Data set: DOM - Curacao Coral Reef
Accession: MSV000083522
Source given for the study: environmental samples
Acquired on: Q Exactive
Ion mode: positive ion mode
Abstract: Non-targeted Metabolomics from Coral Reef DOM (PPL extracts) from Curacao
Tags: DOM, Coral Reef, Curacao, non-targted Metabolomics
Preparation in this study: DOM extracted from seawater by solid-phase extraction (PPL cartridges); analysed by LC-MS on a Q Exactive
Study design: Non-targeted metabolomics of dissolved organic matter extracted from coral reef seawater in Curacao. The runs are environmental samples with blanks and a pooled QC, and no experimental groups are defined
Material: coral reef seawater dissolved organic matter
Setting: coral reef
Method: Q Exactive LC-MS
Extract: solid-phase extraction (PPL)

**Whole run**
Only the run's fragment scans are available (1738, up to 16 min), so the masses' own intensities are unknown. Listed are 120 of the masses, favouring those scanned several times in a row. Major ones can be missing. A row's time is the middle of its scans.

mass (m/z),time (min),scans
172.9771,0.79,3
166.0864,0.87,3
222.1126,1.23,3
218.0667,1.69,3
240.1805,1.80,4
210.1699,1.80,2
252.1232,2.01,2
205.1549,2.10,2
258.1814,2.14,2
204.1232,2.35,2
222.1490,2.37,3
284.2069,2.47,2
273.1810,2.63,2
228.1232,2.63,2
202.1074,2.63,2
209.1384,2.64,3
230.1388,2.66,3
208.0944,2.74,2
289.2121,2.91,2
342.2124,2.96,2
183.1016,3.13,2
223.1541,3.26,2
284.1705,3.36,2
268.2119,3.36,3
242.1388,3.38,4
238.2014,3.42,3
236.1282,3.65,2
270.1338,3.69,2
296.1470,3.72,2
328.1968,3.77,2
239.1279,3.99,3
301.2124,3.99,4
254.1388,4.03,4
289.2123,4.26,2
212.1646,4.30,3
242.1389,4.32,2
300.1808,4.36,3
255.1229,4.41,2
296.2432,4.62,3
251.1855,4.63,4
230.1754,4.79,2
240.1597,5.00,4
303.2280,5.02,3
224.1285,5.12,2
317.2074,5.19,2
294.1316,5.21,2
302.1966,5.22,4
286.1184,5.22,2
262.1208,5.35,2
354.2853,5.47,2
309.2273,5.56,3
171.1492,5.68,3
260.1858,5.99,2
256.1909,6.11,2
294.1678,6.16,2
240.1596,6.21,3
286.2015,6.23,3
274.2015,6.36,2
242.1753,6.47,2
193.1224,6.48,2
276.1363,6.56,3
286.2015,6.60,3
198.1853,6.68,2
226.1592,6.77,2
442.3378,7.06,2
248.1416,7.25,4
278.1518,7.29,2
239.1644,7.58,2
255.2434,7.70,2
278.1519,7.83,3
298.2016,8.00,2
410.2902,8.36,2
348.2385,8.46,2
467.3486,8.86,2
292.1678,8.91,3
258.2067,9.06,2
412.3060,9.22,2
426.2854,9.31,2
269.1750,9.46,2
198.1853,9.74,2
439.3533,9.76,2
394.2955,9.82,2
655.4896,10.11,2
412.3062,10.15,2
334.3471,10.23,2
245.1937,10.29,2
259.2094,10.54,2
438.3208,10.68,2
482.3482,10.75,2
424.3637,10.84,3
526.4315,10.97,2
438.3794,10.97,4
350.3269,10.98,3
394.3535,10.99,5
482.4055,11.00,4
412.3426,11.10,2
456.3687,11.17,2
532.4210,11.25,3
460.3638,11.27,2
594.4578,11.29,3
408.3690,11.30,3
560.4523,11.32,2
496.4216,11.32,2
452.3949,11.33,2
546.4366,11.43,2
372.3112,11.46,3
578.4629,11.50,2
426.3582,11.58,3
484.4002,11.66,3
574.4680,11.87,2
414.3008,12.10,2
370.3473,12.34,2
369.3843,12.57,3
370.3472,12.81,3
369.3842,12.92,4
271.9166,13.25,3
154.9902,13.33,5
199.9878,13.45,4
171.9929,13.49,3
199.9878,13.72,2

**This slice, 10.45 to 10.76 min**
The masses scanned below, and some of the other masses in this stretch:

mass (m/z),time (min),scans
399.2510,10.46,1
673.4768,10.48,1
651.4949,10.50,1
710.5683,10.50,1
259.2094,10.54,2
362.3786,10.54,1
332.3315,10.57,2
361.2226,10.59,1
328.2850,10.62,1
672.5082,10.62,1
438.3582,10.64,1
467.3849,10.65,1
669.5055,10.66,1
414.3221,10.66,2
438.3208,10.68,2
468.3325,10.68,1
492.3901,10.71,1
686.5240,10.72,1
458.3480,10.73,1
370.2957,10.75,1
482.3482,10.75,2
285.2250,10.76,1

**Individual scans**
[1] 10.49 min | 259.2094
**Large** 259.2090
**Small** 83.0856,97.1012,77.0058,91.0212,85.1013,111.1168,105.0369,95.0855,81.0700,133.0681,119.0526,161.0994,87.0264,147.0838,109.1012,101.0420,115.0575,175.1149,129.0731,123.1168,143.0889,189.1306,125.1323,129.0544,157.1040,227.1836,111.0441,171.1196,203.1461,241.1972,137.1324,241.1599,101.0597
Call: C15H31OS+; most likely C15H30OS as [M+H]+. No structure assigned. (p = 0.92).
Peak assignments: 77.0058: C2H5OS+ (C13H26 lost); 81.0700: C6H9+; 83.0856: C6H11+ (C9H20OS lost); 85.1013: C6H13+ (C9H18OS lost); 87.0264: C4H7S+ (C11H24O lost); 91.0212: C3H7OS+ (C12H24 lost); 95.0855: C7H11+; 97.1012: C7H13+ (C8H18OS lost); 101.0420: C5H9S+ (C10H22O lost); 105.0369: C4H9OS+ (C11H22 lost); 109.1012: C8H13+; 111.1168: C8H15+ (C7H16OS lost); 115.0575: C6H11S+ (C9H20O lost); 119.0526: C5H11OS+ (C10H20 lost); 123.1168: C9H15+; 125.1323: C9H17+ (C6H14OS lost); 129.0731: C7H13S+ (C8H18O lost); 133.0681: C6H13OS+ (C9H18 lost); 137.1324: C10H17+; 143.0889: C8H15S+ (C7H16O lost); 147.0838: C7H15OS+ (C8H16 lost); 157.1040: C9H17S+ (C6H14O lost); 161.0994: C8H17OS+ (C7H14 lost); 171.1196: C10H19S+ (C5H12O lost); 175.1149: C9H19OS+ (C6H12 lost); 189.1306: C10H21OS+ (C5H10 lost); 203.1461: C11H23OS+ (C4H8 lost); 227.1836: C14H27S+ (CH4O lost); 259.2090: precursor

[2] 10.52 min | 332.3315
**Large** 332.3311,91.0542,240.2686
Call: Benzyl-dimethyl-tetradecylammonium, CCCCCCCCCCCCCC[N+](C)(C)Cc1ccccc1 or a close isomer (C23H42N, [M]+). (p = 0.98). Class: Benzene and substituted derivatives.
Possible structures for C23H42N [M]+ (probability): Benzyl-dimethyl-tetradecylammonium, CCCCCCCCCCCCCC[N+](C)(C)Cc1ccccc1 (0.49); something else (0.51)
Peak assignments: 91.0542: C7H7+; 240.2686: C16H34N+ (C7H8 lost); 332.3311: precursor

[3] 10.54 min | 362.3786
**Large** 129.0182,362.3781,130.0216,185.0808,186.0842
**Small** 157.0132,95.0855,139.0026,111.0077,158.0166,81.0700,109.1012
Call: Fragments with one fitting formula: 157.0132 C6H5O5+, 129.0182 C5H5O4+. No confident formula. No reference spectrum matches.

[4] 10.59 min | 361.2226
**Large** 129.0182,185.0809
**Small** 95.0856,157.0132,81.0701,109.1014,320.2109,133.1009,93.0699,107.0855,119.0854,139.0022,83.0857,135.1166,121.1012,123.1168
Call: Tributyl citrate, CCCCOC(=O)CC(O)(CC(=O)OCCCC)C(=O)OCCCC or a close isomer (C18H32O7, [M+H]+). (p = 0.96). Class: Carboxylic acids and derivatives.
Possible structures for C18H32O7 [M+H]+ (probability): Tributyl citrate, CCCCOC(=O)CC(O)(CC(=O)OCCCC)C(=O)OCCCC (0.28); tris(2-methylpropyl) 2-hydroxypropane-1,2,3-tricarboxylate, CC(C)COC(=O)CC(O)(CC(=O)OCC(C)C)C(=O)OCC(C)C (0.04); something else (0.68)
Peak assignments: 81.0701: C6H9+; 93.0699: C7H9+; 95.0856: C7H11+; 107.0855: C8H11+; 109.1014: C8H13+; 119.0854: C9H11+; 129.0182: C5H5O4+; 133.1009: C10H13+; 157.0132: C6H5O5+; 185.0809: C9H13O4+ (C9H20O3 lost)

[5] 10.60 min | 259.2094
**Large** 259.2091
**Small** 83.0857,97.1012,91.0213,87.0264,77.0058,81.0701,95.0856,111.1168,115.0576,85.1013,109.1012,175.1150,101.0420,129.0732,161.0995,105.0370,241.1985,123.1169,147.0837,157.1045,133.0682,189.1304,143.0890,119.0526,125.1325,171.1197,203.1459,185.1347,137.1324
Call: C15H31OS+; most likely C15H30OS as [M+H]+. No structure assigned. (p = 0.92).
Peak assignments: 77.0058: C2H5OS+ (C13H26 lost); 81.0701: C6H9+; 83.0857: C6H11+ (C9H20OS lost); 85.1013: C6H13+ (C9H18OS lost); 87.0264: C4H7S+ (C11H24O lost); 91.0213: C3H7OS+ (C12H24 lost); 95.0856: C7H11+; 97.1012: C7H13+ (C8H18OS lost); 101.0420: C5H9S+ (C10H22O lost); 105.0370: C4H9OS+ (C11H22 lost); 109.1012: C8H13+; 111.1168: C8H15+ (C7H16OS lost); 115.0576: C6H11S+ (C9H20O lost); 119.0526: C5H11OS+ (C10H20 lost); 123.1169: C9H15+; 125.1325: C9H17+ (C6H14OS lost); 129.0732: C7H13S+ (C8H18O lost); 133.0682: C6H13OS+ (C9H18 lost); 137.1324: C10H17+; 143.0890: C8H15S+ (C7H16O lost); 147.0837: C7H15OS+ (C8H16 lost); 157.1045: C9H17S+ (C6H14O lost); 161.0995: C8H17OS+ (C7H14 lost); 171.1197: C10H19S+ (C5H12O lost); 175.1150: C9H19OS+ (C6H12 lost); 189.1304: C10H21OS+ (C5H10 lost); 203.1459: C11H23OS+ (C4H8 lost); 241.1985: C15H29S+ (H2O lost); 259.2091: precursor

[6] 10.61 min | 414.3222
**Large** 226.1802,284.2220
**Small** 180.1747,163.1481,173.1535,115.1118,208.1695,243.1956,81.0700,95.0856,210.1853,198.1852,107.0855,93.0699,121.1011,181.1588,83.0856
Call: Composition C23H44NO5+; not identified further. This scan alone may not settle the call. (p = 0.90).
Peak assignments: 81.0700: C6H9+; 95.0856: C7H11+; 115.1118: C7H15O+; 163.1481: C12H19+; 173.1535: C10H21O2+; 180.1747: C12H22N+; 208.1695: C13H22NO+; 226.1802: C13H24NO2+ (C10H20O3 lost); 243.1956: C14H27O3+ (C9H17NO2 lost); 284.2220: C16H30NO3+ (C7H14O2 lost)

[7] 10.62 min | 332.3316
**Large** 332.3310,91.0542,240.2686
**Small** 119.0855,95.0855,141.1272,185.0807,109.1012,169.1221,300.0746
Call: Benzyl-dimethyl-tetradecylammonium, CCCCCCCCCCCCCC[N+](C)(C)Cc1ccccc1 or a close isomer (C23H42N, [M]+). (p = 0.95). Class: Benzene and substituted derivatives.
Possible structures for C23H42N [M]+ (probability): Benzyl-dimethyl-tetradecylammonium, CCCCCCCCCCCCCC[N+](C)(C)Cc1ccccc1 (0.48); something else (0.52)
Peak assignments: 91.0542: C7H7+; 95.0855: C7H11+; 109.1012: C8H13+; 119.0855: C9H11+; 240.2686: C16H34N+ (C7H8 lost); 332.3310: precursor

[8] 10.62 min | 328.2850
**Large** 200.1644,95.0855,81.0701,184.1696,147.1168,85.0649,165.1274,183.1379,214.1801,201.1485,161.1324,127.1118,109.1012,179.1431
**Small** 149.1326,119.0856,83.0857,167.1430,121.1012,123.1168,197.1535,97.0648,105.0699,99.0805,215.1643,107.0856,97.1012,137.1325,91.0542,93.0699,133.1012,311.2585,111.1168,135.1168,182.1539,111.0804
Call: Composition C19H38NO3+; not identified further. (p = 1.00).
Peak assignments: 81.0701: C6H9+; 83.0857: C6H11+; 85.0649: C5H9O+; 91.0542: C7H7+; 93.0699: C7H9+; 95.0855: C7H11+; 97.0648: C6H9O+; 97.1012: C7H13+; 99.0805: C6H11O+; 105.0699: C8H9+; 107.0856: C8H11+; 109.1012: C8H13+; 111.0804: C7H11O+; 111.1168: C8H15+; 119.0856: C9H11+; 123.1168: C9H15+; 127.1118: C8H15O+; 133.1012: C10H13+; 135.1168: C10H15+; 137.1325: C10H17+ (C9H21NO3 lost); 147.1168: C11H15+; 149.1326: C11H17+; 161.1324: C12H17+; 165.1274: C11H17O+; 167.1430: C11H19O+ (C8H19NO2 lost); 179.1431: C12H19O+; 182.1539: C11H20NO+ (C8H18O2 lost); 183.1379: C11H19O2+ (C8H19NO lost); 184.1696: C11H22NO+ (C8H16O2 lost); 197.1535: C12H21O2+ (C7H17NO lost); 200.1644: C11H22NO2+ (C8H16O lost); 201.1485: C11H21O3+ (C8H17N lost); 214.1801: C12H24NO2+ (C7H14O lost); 215.1643: C12H23O3+ (C7H15N lost); 311.2585: C19H35O3+ (NH3 lost)

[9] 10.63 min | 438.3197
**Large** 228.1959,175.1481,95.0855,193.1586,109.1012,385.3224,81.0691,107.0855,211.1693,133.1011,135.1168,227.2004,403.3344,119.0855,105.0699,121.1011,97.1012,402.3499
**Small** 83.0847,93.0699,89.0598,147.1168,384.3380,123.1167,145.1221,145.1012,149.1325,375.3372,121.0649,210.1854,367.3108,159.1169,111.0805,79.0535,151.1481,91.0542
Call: Fragments with one fitting formula: 159.1169 C12H15+, 151.1481 C11H19+, 149.1325 C11H17+, 147.1168 C11H15+, 145.1221 C8H17O2+, 145.1012 C11H13+, 135.1168 C10H15+, 133.1011 C10H13+, 123.1167 C9H15+, 121.0649 C8H9O+, 119.0855 C9H11+, 111.0805 C7H11O+, 109.1012 C8H13+, 107.0855 C8H11+, 105.0699 C8H9+, 97.1012 C7H13+, 95.0855 C7H11+, 93.0699 C7H9+, 91.0542 C7H7+, 89.0598 C4H9O2+. Commonly read as 89.0598 (polyethylene glycol unit), though other structures fit. No confident formula. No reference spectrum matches.

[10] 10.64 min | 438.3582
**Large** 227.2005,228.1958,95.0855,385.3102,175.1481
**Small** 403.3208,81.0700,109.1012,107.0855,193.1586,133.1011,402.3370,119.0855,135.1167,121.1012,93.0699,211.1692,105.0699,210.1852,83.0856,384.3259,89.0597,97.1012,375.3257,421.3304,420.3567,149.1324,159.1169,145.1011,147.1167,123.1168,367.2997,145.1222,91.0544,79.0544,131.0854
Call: Best ion formula, uncertain: C26H48NO4+. (p = 0.53).
Peak assignments: 81.0700: C6H9+; 83.0856: C6H11+; 93.0699: C7H9+; 95.0855: C7H11+; 97.1012: C7H13+; 105.0699: C8H9+; 107.0855: C8H11+; 109.1012: C8H13+; 119.0855: C9H11+; 123.1168: C9H15+; 133.1011: C10H13+; 135.1167: C10H15+; 145.1011: C11H13+; 145.1222: C8H17O2+; 147.1167: C11H15+; 149.1324: C11H17+; 159.1169: C12H15+; 175.1481: C13H19+; 193.1586: C13H21O+; 210.1852: C13H24NO+; 211.1692: C13H23O2+; 227.2005: C14H27O2+; 228.1958: C13H26NO2+; 367.2997: C26H39O+; 375.3257: C25H43O2+ (CH5NO2 lost); 384.3259: C26H42NO+ (3 H2O lost); 385.3102: C26H41O2+ (2 H2O + NH3 lost); 402.3370: C26H44NO2+ (2 H2O lost); 403.3208: C26H43O3+ (H2O + NH3 lost); 421.3304: C26H45O4+ (NH3 lost)

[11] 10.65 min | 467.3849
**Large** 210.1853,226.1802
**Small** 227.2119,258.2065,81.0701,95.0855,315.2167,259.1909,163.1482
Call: Composition C27H51N2O4+; not identified further. (p = 0.98).
Peak assignments: 81.0701: C6H9+; 210.1853: C13H24NO+; 226.1802: C13H24NO2+; 227.2119: C13H27N2O+; 258.2065: C14H28NO3+

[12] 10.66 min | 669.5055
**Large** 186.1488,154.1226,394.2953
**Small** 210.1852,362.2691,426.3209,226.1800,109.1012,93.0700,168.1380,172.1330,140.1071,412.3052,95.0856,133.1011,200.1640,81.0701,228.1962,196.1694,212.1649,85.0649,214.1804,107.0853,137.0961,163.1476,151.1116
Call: Formula candidates: C37H69N2O8+ 0.71. Assuming C37H69N2O8+: assigned ions: 426.3209 C24H44NO5+, 412.3052 C23H42NO5+, 394.2953 C23H40NO4+, 362.2691 C22H36NO3+, 228.1962 C13H26NO2+, 226.1800 C13H24NO2+, 212.1649 C12H22NO2+, 210.1852 C13H24NO+, 200.1640 C11H22NO2+, 196.1694 C12H22NO+, 186.1488 C10H20NO2+, 172.1330 C9H18NO2+, 168.1380 C10H18NO+, 154.1226 C9H16NO+, 140.1071 C8H14NO+, 133.1011 C10H13+, 109.1012 C8H13+, 95.0856 C7H11+, 93.0700 C7H9+, 81.0701 C6H9+. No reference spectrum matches.

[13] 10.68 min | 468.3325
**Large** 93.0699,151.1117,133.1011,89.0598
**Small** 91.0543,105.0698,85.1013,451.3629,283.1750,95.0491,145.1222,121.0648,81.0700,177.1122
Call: Best ion formula, uncertain: C26H46NO6+. (p = 0.51).
Peak assignments: 85.1013: C6H13+; 91.0543: C7H7+; 93.0699: C7H9+; 105.0698: C8H9+; 133.1011: C10H13+; 151.1117: C10H15O+

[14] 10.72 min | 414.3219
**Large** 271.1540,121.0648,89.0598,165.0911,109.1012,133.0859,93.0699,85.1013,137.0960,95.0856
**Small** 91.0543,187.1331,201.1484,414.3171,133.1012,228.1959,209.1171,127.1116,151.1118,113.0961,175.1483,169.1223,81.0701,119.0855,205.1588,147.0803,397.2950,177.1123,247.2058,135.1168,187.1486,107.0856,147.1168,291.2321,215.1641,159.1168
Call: Composition C23H44NO5+; not identified further. (p = 1.00).
Peak assignments: 81.0701: C6H9+; 85.1013: C6H13+; 91.0543: C7H7+; 93.0699: C7H9+; 95.0856: C7H11+; 107.0856: C8H11+; 109.1012: C8H13+; 113.0961: C7H13O+; 119.0855: C9H11+; 121.0648: C8H9O+; 127.1116: C8H15O+; 133.1012: C10H13+; 135.1168: C10H15+; 137.0960: C9H13O+; 147.0803: C10H11O+; 147.1168: C11H15+; 151.1118: C10H15O+; 159.1168: C12H15+; 165.0911: C10H13O2+; 169.1223: C10H17O2+; 175.1483: C13H19+; 187.1331: C10H19O3+; 187.1486: C14H19+; 201.1484: C11H21O3+; 205.1588: C14H21O+; 209.1171: C12H17O3+; 215.1641: C12H23O3+ (C11H21NO2 lost); 228.1959: C13H26NO2+ (C10H18O3 lost); 271.1540: C14H23O5+ (C9H21N lost); 397.2950: C23H41O5+ (NH3 lost); 414.3171: precursor

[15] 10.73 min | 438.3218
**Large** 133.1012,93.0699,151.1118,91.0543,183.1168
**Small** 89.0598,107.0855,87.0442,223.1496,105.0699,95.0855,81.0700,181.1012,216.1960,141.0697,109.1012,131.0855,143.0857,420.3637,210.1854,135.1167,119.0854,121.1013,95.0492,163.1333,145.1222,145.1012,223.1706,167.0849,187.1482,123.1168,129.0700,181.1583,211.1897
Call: Best ion formula, uncertain: C25H44NO5+. (p = 0.84).
Peak assignments: 81.0700: C6H9+; 87.0442: C4H7O2+; 91.0543: C7H7+; 93.0699: C7H9+; 95.0492: C6H7O+; 95.0855: C7H11+; 105.0699: C8H9+; 107.0855: C8H11+; 109.1012: C8H13+; 119.0854: C9H11+; 131.0855: C10H11+; 133.1012: C10H13+; 135.1167: C10H15+; 141.0697: C11H9+; 143.0857: C11H11+; 151.1118: C10H15O+; 163.1333: C8H19O3+; 181.1012: C14H13+; 183.1168: C14H15+; 210.1854: C13H24NO+; 216.1960: C12H26NO2+

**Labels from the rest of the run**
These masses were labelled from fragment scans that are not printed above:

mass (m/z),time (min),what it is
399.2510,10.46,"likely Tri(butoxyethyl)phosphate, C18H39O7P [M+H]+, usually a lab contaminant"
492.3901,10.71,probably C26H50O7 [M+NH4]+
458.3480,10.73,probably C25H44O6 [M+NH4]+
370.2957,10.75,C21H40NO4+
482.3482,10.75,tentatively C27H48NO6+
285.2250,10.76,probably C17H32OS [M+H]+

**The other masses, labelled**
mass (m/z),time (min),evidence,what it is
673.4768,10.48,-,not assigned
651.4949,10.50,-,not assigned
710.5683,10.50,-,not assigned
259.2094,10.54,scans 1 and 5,probably C15H30OS [M+H]+
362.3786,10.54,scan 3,not assigned
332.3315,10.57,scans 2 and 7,"Benzyl-dimethyl-tetradecylammonium or an isomer, C23H42N [M]+, usually a lab contaminant"
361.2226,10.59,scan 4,"Tributyl citrate or an isomer, C18H32O7 [M+H]+, usually a lab contaminant"
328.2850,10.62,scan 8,C19H38NO3+
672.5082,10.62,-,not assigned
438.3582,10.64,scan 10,tentatively C26H48NO4+
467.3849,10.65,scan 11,C27H51N2O4+
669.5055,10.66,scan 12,not assigned
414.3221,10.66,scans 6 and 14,probably C23H44NO5+
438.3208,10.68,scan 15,tentatively C25H44NO5+
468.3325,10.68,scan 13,tentatively C26H46NO6+
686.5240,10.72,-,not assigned